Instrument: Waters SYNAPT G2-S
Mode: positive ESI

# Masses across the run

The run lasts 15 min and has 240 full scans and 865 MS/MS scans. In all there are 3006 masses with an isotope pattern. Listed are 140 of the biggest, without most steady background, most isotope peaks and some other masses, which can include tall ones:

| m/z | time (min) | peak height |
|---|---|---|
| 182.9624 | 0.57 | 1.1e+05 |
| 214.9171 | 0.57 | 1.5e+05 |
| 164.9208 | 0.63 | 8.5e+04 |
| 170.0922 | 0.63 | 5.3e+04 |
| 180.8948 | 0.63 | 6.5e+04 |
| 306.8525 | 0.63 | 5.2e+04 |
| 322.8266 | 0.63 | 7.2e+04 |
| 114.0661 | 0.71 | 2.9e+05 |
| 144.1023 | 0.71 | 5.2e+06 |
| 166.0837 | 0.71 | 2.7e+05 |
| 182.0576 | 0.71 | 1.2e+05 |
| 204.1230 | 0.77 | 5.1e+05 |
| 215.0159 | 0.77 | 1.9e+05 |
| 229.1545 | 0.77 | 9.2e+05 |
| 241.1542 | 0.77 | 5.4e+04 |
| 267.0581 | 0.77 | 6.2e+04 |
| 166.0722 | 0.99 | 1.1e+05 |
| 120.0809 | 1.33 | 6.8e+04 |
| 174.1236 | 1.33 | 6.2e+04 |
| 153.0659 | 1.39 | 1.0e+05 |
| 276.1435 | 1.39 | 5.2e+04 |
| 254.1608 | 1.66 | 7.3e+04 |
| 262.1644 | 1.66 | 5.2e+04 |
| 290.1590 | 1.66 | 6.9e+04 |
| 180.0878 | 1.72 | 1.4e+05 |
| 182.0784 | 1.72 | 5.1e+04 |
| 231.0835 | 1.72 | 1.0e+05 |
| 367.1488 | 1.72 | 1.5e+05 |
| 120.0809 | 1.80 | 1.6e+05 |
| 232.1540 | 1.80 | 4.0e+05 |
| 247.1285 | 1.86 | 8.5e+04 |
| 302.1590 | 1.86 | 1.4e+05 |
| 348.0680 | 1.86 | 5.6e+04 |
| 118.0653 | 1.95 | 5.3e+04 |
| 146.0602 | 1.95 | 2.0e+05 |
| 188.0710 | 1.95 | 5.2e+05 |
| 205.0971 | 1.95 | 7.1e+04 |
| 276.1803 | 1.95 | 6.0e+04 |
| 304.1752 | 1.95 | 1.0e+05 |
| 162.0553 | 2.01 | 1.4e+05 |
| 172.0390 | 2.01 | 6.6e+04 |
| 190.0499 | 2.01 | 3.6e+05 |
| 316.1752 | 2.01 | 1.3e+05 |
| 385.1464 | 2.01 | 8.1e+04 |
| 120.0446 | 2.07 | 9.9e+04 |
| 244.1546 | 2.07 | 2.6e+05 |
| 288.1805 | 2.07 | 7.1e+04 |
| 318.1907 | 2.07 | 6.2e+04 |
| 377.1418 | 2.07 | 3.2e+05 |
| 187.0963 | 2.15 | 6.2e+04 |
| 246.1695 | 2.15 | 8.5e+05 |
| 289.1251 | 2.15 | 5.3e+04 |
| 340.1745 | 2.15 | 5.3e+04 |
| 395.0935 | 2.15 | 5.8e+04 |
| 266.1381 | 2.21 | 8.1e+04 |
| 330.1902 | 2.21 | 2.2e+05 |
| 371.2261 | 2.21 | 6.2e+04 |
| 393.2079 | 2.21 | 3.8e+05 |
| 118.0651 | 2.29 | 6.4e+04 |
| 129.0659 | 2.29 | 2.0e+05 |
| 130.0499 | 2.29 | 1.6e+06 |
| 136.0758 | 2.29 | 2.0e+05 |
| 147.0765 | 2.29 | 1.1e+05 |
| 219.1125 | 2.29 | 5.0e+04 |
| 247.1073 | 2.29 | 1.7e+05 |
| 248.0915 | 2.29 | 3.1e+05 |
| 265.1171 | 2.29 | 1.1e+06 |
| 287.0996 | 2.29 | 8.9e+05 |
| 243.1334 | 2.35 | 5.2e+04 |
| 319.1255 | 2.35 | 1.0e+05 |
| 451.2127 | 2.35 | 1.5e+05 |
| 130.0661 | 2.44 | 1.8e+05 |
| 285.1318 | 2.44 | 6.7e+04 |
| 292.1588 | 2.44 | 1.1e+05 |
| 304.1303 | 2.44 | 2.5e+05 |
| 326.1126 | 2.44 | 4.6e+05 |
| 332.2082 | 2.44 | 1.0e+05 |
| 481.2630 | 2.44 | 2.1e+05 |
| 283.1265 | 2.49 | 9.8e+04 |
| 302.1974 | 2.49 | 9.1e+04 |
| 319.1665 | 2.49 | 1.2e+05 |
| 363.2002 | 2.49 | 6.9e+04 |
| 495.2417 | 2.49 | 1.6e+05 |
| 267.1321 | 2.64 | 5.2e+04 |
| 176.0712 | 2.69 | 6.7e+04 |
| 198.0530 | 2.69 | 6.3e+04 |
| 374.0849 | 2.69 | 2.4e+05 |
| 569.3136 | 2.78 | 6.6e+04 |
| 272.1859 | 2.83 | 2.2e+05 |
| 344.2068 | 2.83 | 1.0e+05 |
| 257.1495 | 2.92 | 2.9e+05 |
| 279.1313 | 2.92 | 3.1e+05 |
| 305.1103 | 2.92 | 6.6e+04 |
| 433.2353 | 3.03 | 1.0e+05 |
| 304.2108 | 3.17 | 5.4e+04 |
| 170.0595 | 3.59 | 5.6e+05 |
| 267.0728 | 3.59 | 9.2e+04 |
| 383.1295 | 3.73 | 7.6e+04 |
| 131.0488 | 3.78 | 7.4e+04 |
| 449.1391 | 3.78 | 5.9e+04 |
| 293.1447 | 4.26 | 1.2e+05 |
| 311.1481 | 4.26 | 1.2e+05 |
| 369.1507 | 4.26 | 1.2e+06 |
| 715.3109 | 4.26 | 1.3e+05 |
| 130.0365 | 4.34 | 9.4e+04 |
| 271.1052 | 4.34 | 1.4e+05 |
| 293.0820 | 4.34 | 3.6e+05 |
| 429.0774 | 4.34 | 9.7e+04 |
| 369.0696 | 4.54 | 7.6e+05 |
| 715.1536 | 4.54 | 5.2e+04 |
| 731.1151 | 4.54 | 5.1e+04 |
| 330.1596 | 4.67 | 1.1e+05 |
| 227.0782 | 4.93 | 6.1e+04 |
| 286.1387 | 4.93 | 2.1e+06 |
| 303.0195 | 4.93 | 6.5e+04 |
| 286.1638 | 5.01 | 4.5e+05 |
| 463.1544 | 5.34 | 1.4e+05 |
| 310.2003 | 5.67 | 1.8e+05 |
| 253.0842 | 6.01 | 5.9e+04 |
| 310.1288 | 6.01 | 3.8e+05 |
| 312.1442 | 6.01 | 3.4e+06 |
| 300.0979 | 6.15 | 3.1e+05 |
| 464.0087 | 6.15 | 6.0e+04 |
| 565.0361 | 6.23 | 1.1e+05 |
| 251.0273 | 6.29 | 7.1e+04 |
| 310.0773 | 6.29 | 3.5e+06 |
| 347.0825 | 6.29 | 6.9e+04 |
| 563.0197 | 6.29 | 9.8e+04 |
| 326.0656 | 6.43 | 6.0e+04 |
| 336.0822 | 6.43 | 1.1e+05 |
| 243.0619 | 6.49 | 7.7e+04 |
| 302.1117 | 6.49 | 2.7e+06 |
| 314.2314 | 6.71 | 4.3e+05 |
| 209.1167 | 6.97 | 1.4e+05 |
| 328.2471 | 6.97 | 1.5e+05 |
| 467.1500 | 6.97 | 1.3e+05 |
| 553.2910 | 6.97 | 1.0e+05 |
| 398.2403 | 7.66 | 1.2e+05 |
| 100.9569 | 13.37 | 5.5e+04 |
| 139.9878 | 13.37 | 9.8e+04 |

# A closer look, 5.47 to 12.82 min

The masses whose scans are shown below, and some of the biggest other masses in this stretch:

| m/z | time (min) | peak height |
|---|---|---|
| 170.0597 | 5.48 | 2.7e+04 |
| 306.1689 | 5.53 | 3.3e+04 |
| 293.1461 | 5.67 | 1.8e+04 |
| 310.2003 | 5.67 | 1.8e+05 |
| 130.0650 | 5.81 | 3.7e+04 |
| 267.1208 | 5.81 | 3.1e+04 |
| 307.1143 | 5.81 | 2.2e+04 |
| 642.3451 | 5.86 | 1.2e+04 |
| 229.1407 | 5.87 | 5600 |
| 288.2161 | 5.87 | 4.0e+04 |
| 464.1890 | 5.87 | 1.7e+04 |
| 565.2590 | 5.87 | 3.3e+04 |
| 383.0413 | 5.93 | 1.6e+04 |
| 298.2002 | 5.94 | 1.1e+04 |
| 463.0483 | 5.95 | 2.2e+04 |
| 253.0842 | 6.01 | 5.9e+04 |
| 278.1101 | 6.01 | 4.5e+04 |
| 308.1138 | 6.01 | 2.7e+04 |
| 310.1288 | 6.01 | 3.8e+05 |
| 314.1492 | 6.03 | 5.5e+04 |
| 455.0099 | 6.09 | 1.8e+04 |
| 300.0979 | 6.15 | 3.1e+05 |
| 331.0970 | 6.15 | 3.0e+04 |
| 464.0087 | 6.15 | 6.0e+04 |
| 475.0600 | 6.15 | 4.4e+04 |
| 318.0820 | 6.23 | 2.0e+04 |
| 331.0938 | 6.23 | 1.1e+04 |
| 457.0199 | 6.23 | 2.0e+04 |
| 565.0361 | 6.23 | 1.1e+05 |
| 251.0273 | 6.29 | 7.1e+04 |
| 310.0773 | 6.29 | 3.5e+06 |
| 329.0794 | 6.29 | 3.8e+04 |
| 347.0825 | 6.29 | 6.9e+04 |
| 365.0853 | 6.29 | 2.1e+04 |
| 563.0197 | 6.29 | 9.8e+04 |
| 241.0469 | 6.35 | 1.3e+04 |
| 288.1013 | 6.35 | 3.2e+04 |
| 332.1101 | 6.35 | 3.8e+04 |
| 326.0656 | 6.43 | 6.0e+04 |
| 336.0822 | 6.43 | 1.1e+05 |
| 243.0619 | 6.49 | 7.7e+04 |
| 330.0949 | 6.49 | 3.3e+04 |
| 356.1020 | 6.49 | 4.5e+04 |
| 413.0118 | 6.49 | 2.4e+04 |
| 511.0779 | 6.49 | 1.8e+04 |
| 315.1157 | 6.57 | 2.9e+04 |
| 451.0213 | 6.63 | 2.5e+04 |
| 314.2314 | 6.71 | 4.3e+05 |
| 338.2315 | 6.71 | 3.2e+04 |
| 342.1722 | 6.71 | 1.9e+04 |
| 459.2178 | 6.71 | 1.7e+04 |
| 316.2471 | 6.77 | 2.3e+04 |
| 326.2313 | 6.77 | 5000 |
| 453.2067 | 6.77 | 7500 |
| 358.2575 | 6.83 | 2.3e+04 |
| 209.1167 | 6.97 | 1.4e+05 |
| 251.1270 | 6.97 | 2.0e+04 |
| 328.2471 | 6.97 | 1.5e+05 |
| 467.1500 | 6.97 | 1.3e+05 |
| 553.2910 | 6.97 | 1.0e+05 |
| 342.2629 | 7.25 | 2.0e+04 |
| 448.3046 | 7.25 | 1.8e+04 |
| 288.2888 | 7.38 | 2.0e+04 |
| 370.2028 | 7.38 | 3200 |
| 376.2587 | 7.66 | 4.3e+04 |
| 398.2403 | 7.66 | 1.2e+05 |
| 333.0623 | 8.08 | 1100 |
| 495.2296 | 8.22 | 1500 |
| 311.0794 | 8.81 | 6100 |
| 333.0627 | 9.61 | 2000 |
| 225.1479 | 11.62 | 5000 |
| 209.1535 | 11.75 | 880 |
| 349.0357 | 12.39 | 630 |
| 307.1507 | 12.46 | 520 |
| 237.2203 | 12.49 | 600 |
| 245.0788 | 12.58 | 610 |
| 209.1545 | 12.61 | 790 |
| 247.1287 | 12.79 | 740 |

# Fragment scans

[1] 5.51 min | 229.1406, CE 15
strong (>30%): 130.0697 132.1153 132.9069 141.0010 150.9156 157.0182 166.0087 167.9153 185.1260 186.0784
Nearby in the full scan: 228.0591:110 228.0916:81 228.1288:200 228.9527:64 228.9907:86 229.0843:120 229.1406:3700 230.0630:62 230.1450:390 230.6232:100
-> Not annotated.

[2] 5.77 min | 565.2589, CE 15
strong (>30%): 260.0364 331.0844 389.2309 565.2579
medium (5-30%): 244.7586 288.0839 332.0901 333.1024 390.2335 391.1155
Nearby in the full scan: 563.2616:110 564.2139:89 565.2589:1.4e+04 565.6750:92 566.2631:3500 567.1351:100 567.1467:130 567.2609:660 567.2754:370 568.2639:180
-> Ion formula C27H42NaO11+; adduct and structure open. A better scan would help confirm this.

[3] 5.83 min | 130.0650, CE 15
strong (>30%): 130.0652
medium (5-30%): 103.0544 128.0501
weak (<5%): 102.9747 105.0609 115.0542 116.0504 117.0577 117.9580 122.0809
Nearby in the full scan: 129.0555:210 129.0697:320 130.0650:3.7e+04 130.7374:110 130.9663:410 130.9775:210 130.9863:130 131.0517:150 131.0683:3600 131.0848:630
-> [M+H]+ of C9H7N; best candidate, uncertain: Quinoline, c1ccc2ncccc2c1.

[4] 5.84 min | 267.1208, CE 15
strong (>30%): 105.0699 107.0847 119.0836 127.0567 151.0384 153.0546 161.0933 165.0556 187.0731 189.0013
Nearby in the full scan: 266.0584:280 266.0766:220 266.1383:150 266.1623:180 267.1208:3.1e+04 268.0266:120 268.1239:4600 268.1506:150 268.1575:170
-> Best ion formula, uncertain: C14H19O5+. A better scan would help confirm this. Much of the strong signal is not assigned to this ion.

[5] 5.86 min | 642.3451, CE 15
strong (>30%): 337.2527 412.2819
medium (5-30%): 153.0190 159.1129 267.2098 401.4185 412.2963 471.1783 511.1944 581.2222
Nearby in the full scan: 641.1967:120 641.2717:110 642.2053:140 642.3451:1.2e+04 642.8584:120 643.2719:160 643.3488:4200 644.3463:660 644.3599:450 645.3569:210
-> [M+H]+ of C32H51NO12; a weak lead is CC(CCC(=O)NCC(=O)O)C1CCC2C3C(O)CC4CC(OC5OC(C(=O)O)C(O)C(O)C5O)CCC4(C)C3CC(O)C12C or something close to it. A better scan would help confirm this.
Ranked candidates for C32H51NO12 [M+H]+: CC(CCC(=O)NCC(=O)O)C1CCC2C3C(O)CC4CC(OC5OC(C(=O)O)C(O)C(O)C5O)CCC4(C)C3CC(O)C12C (37%); CC(CCC(=O)NCC(=O)O)C1CCC2C3C(O)CC4CC(O)CCC4(C)C3CC(OC3OC(C(=O)O)C(O)C(O)C3O)C12C (in silico) (4%); CC(CCC(=O)NCC(=O)O)C1CCC2C3CCC4CC(OC5OC(C(=O)O)C(O)C(O)C5O)CC(O)C4(C)C3CC(O)C12C (4%); other (55%)
Peak assignments: 337.2527: C24H33O+; 267.2098: C20H27+; 153.0190: C7H5O4+

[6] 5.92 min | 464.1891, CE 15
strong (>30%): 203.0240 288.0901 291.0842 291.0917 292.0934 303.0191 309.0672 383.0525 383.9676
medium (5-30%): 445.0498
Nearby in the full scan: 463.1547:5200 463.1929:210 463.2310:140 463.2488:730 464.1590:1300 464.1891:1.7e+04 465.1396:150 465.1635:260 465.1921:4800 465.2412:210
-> Ion formula C23H30NO9+; adduct and structure open. A better scan would help confirm this. Much of the strong signal is not assigned to this ion.

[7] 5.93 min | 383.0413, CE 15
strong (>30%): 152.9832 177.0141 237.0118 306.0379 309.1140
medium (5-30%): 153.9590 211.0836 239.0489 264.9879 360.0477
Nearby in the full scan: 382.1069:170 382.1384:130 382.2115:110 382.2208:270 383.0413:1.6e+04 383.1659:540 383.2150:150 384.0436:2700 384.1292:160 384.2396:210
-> Ion formula C16H15O9S+; adduct and structure open. A better scan would help confirm this. Much of the strong signal is not assigned to this ion.

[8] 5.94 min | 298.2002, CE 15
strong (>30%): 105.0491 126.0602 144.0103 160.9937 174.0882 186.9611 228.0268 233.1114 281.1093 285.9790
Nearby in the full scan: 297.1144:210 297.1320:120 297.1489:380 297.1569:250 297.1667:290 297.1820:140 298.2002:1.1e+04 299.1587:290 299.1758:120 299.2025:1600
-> Ion formula C16H28NO4+; adduct and structure open. A better scan would help confirm this. Much of the strong signal is not assigned to this ion.

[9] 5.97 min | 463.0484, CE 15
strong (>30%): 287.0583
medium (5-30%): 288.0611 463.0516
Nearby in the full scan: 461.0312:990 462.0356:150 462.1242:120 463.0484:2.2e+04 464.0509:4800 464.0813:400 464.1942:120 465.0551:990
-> Tentative formulas, best first: C16H19N2O10S2+ 0.10.

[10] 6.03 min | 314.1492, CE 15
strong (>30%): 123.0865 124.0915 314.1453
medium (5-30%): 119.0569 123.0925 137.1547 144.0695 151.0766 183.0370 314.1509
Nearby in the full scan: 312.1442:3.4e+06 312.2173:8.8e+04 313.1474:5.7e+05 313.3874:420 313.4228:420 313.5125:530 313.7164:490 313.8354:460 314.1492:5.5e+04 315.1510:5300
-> Fragments with one fitting formula: 123.0925 C7H11N2+.

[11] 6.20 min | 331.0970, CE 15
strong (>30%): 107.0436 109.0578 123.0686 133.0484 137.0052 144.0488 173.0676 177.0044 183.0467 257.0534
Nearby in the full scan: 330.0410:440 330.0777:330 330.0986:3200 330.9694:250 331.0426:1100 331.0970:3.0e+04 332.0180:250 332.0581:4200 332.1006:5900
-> No confident match or formula.

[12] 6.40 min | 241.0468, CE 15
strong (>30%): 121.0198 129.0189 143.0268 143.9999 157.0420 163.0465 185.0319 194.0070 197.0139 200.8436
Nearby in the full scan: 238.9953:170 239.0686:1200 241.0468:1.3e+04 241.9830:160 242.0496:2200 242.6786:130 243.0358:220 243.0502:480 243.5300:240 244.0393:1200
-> Best ion formula, uncertain: C12H10NaO4+. Another ion of the same compound would help confirm this. Much of the strong signal is not assigned to this ion.

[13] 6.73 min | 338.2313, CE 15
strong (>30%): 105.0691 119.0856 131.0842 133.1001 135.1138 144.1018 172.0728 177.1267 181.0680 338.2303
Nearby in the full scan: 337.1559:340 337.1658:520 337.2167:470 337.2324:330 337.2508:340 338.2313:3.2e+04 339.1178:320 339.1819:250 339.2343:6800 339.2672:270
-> Best ion formula, uncertain: C19H32NO4+.
Ranked candidates: Restricticin, CCCC=CC=CC=C(C)C1OCC(C)C(OC)C1OC(=O)CN as [M+H]+ (12%); C=C1CCC2C(C)C(O)CCC2(C)C1CC=C1C(=O)OCC1O as [M+NH4]+ (4%); other (84%)
Peak assignments: 338.2303: C19H32NO4+ (precursor); 177.1267: C12H17O+; 144.1018: C7H14NO2+; 133.1001: C10H13+; 119.0856: C9H11+; 105.0691: C8H9+

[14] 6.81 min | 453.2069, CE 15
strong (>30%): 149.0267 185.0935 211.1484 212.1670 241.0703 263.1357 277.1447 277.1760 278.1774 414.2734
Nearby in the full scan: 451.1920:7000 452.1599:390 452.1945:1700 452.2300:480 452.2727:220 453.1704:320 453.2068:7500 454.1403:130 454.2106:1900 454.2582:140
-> Mass differences fit C6H8O6 to 277.1760.

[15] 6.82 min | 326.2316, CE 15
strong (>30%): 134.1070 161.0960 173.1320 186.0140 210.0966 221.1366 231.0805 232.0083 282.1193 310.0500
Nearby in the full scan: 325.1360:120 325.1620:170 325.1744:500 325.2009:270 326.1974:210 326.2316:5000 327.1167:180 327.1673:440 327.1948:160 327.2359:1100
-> Best ion formula, uncertain: C18H32NO4+. Much of the strong signal is not assigned to this ion.

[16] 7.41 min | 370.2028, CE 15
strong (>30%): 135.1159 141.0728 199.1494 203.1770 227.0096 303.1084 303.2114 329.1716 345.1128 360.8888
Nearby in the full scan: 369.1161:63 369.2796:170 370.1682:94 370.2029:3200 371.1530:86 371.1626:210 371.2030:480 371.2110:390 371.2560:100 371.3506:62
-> Unknown.

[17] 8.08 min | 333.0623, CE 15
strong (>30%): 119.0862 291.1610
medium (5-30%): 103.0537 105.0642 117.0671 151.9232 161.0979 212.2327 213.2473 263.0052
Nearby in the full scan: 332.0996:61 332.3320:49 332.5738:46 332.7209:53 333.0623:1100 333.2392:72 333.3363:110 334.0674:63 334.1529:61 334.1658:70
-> Best ion formula, uncertain: C12H14N4NaO4S+. Another ion of the same compound would help confirm this.

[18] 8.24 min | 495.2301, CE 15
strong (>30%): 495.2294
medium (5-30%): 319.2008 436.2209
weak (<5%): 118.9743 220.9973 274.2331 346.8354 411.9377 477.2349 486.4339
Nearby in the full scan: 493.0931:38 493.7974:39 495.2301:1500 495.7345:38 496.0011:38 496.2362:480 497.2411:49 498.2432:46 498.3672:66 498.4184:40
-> Mass differences fit C6H8O6 to 319.2008.

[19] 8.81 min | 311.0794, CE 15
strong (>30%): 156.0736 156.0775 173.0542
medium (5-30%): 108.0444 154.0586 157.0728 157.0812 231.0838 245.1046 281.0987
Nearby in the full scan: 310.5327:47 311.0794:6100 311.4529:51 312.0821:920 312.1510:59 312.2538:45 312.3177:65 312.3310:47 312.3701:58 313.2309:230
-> Ion formula C12H15N4O4S+; adduct and structure open.

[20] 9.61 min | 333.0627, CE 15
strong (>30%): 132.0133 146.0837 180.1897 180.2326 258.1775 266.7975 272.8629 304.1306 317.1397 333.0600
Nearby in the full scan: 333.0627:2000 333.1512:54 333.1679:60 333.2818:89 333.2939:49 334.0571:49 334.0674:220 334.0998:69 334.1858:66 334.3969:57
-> Best ion formula, uncertain: C12H14N4NaO4S+. Another ion of the same compound would help confirm this. Much of the strong signal is not assigned to this ion.

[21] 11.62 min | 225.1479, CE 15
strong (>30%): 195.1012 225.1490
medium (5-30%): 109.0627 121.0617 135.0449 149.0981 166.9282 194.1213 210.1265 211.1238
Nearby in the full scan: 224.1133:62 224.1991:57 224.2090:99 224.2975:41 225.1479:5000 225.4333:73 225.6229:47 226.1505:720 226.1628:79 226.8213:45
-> Best ion formula, uncertain: C13H21O3+.

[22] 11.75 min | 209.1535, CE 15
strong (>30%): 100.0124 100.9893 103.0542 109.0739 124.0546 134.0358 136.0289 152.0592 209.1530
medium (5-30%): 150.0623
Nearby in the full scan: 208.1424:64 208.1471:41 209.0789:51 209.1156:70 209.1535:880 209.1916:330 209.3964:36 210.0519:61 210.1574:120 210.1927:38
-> Best ion formula, uncertain: C13H21O2+. A better scan would help confirm this. Much of the strong signal is not assigned to this ion.

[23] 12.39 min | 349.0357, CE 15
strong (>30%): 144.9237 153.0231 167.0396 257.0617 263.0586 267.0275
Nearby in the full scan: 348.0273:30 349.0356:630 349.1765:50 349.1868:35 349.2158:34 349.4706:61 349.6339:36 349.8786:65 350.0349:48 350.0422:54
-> Ion formula C12H14KN4O4S+; adduct and structure open. Another ion of the same compound would help confirm this.
Peak assignments: 267.0275: C11H8KN4O2+; 263.0586: C11H11N4O2S+ loss of CH3KO2; 167.0396: C6H7N4S+

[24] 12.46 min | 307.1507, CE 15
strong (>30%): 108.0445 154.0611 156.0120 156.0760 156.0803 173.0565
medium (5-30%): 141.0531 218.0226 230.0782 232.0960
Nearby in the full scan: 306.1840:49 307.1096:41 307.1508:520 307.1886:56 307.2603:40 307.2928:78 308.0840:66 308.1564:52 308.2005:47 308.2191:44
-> Unknown. The spectrum may be mixed.

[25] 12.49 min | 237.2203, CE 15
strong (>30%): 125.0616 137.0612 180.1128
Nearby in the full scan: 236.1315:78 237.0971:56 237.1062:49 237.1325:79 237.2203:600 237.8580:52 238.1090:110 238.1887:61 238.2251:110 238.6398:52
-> Best ion formula, uncertain: C16H29O+. A better scan would help confirm this. Much of the strong signal is not assigned to this ion. The spectrum may be mixed.

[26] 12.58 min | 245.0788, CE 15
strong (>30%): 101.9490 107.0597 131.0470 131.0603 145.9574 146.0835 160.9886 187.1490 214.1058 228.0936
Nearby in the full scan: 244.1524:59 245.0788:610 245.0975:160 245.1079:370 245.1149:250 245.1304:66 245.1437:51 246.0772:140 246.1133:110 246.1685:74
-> Best ion formula, uncertain: C12H14NaO4+. A better scan would help confirm this. Much of the strong signal is not assigned to this ion. The spectrum may be mixed.

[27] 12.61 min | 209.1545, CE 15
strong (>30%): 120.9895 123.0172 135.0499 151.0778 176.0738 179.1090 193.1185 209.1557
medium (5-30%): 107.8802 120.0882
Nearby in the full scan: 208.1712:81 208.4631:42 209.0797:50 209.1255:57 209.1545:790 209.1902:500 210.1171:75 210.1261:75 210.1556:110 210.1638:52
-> Best ion formula, uncertain: C13H21O2+. A better scan would help confirm this. Much of the strong signal is not assigned to this ion. The spectrum may be mixed.

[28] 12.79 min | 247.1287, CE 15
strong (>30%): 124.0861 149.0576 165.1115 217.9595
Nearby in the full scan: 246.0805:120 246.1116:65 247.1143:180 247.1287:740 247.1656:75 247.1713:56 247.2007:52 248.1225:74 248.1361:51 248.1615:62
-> Best ion formula, uncertain: C10H19N2O5+. The call may need more than this one scan. Much of the strong signal is not assigned to this ion. The spectrum may be mixed.

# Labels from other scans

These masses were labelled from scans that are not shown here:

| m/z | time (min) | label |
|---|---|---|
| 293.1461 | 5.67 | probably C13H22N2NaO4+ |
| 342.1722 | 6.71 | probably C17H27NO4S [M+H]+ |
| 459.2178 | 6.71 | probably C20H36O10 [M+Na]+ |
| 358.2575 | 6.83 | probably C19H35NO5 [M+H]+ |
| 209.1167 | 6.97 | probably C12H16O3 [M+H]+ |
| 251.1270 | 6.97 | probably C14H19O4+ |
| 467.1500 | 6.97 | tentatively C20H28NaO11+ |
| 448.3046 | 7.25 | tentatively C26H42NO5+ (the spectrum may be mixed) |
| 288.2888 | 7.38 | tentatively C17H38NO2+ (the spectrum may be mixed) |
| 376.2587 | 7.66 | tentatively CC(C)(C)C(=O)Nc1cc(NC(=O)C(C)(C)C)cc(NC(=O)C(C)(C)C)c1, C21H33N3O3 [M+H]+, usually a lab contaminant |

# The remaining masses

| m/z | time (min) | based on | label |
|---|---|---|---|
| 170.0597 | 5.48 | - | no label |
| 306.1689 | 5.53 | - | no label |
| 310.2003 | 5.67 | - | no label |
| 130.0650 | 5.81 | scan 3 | tentatively Quinoline, C9H7N [M+H]+ |
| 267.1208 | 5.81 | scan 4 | tentatively C14H19O5+ (the spectrum may be mixed) |
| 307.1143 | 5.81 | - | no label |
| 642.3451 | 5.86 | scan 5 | tentatively CC(CCC(=O)NCC(=O)O)C1CCC2C3C(O)CC4CC(OC5OC(C(=O)O)C(O)C(O)C5O)CCC4(C)C3CC(O)C12C or an isomer, C32H51NO12 [M+H]+ |
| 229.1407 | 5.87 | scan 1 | no label |
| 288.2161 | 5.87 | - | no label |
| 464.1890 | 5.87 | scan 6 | probably C23H30NO9+ (the spectrum may be mixed) |
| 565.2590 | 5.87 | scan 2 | probably C27H42NaO11+ |
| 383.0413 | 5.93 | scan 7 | probably C16H15O9S+ (the spectrum may be mixed) |
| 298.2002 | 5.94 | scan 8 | probably C16H28NO4+ (the spectrum may be mixed) |
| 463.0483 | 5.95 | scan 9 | no label |
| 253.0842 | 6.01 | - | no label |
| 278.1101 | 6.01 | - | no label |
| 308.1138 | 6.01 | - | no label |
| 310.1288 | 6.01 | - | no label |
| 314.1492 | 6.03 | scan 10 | no label |
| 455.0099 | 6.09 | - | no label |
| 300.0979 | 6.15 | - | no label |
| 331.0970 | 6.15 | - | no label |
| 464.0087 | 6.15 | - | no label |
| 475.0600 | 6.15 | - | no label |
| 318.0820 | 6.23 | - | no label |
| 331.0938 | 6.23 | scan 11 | no label |
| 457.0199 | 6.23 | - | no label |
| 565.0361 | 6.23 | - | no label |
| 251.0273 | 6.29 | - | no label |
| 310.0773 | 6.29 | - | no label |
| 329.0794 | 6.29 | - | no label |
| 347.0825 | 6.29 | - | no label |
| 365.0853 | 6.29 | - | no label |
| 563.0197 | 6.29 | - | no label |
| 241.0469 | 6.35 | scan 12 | tentatively C12H10NaO4+ (the spectrum may be mixed) |
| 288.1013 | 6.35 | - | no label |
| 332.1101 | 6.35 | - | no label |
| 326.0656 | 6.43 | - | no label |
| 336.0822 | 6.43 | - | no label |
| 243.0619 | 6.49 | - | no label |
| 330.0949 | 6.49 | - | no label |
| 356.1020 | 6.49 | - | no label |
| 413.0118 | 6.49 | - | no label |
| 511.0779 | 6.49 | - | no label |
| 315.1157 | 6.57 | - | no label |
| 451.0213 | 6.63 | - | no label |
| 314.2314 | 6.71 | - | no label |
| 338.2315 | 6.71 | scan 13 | tentatively C19H32NO4+ |
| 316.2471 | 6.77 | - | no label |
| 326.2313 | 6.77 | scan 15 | tentatively C18H32NO4+ (the spectrum may be mixed) |
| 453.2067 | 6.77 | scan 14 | no label |
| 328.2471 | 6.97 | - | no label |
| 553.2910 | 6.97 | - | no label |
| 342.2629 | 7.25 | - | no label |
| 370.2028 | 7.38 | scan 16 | no label |
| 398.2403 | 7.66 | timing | probably [M+Na]+ of the molecule that gives 376.2587 (C21H33N3O3), usually a lab contaminant |
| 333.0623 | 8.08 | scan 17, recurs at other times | tentatively C12H14N4NaO4S+ (perhaps background, or a peak's tail) |
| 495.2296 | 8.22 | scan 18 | no label |
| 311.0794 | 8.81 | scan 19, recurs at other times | probably C12H15N4O4S+ (perhaps background, or a peak's tail) |
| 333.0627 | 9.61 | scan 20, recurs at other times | tentatively C12H14N4NaO4S+ (the spectrum may be mixed) (perhaps background, or a peak's tail) |
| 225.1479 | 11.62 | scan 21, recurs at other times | tentatively C13H21O3+ (perhaps background, or a peak's tail) |
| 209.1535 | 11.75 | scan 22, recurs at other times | tentatively C13H21O2+ (the spectrum may be mixed) (perhaps background, or a peak's tail) |
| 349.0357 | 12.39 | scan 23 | probably C12H14KN4O4S+ |
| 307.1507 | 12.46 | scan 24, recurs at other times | no label (perhaps background, or a peak's tail) |
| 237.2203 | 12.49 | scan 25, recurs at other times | tentatively C16H29O+ (the spectrum may be mixed) (perhaps background, or a peak's tail) |
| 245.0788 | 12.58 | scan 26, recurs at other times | tentatively C12H14NaO4+ (the spectrum may be mixed) (perhaps background, or a peak's tail) |
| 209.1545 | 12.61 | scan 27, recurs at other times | tentatively C13H21O2+ (the spectrum may be mixed) (perhaps background, or a peak's tail) |
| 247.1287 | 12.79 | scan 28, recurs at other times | tentatively C10H19N2O5+ (the spectrum may be mixed) (perhaps background, or a peak's tail) |

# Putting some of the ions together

- At 7.66 min, 2 masses probably come from one molecule, tentatively CC(C)(C)C(=O)Nc1cc(NC(=O)C(C)(C)C)cc(NC(=O)C(C)(C)C)c1 (C21H33N3O3), usually a lab contaminant: 376.2587 [M+H]+ and 398.2403 [M+Na]+.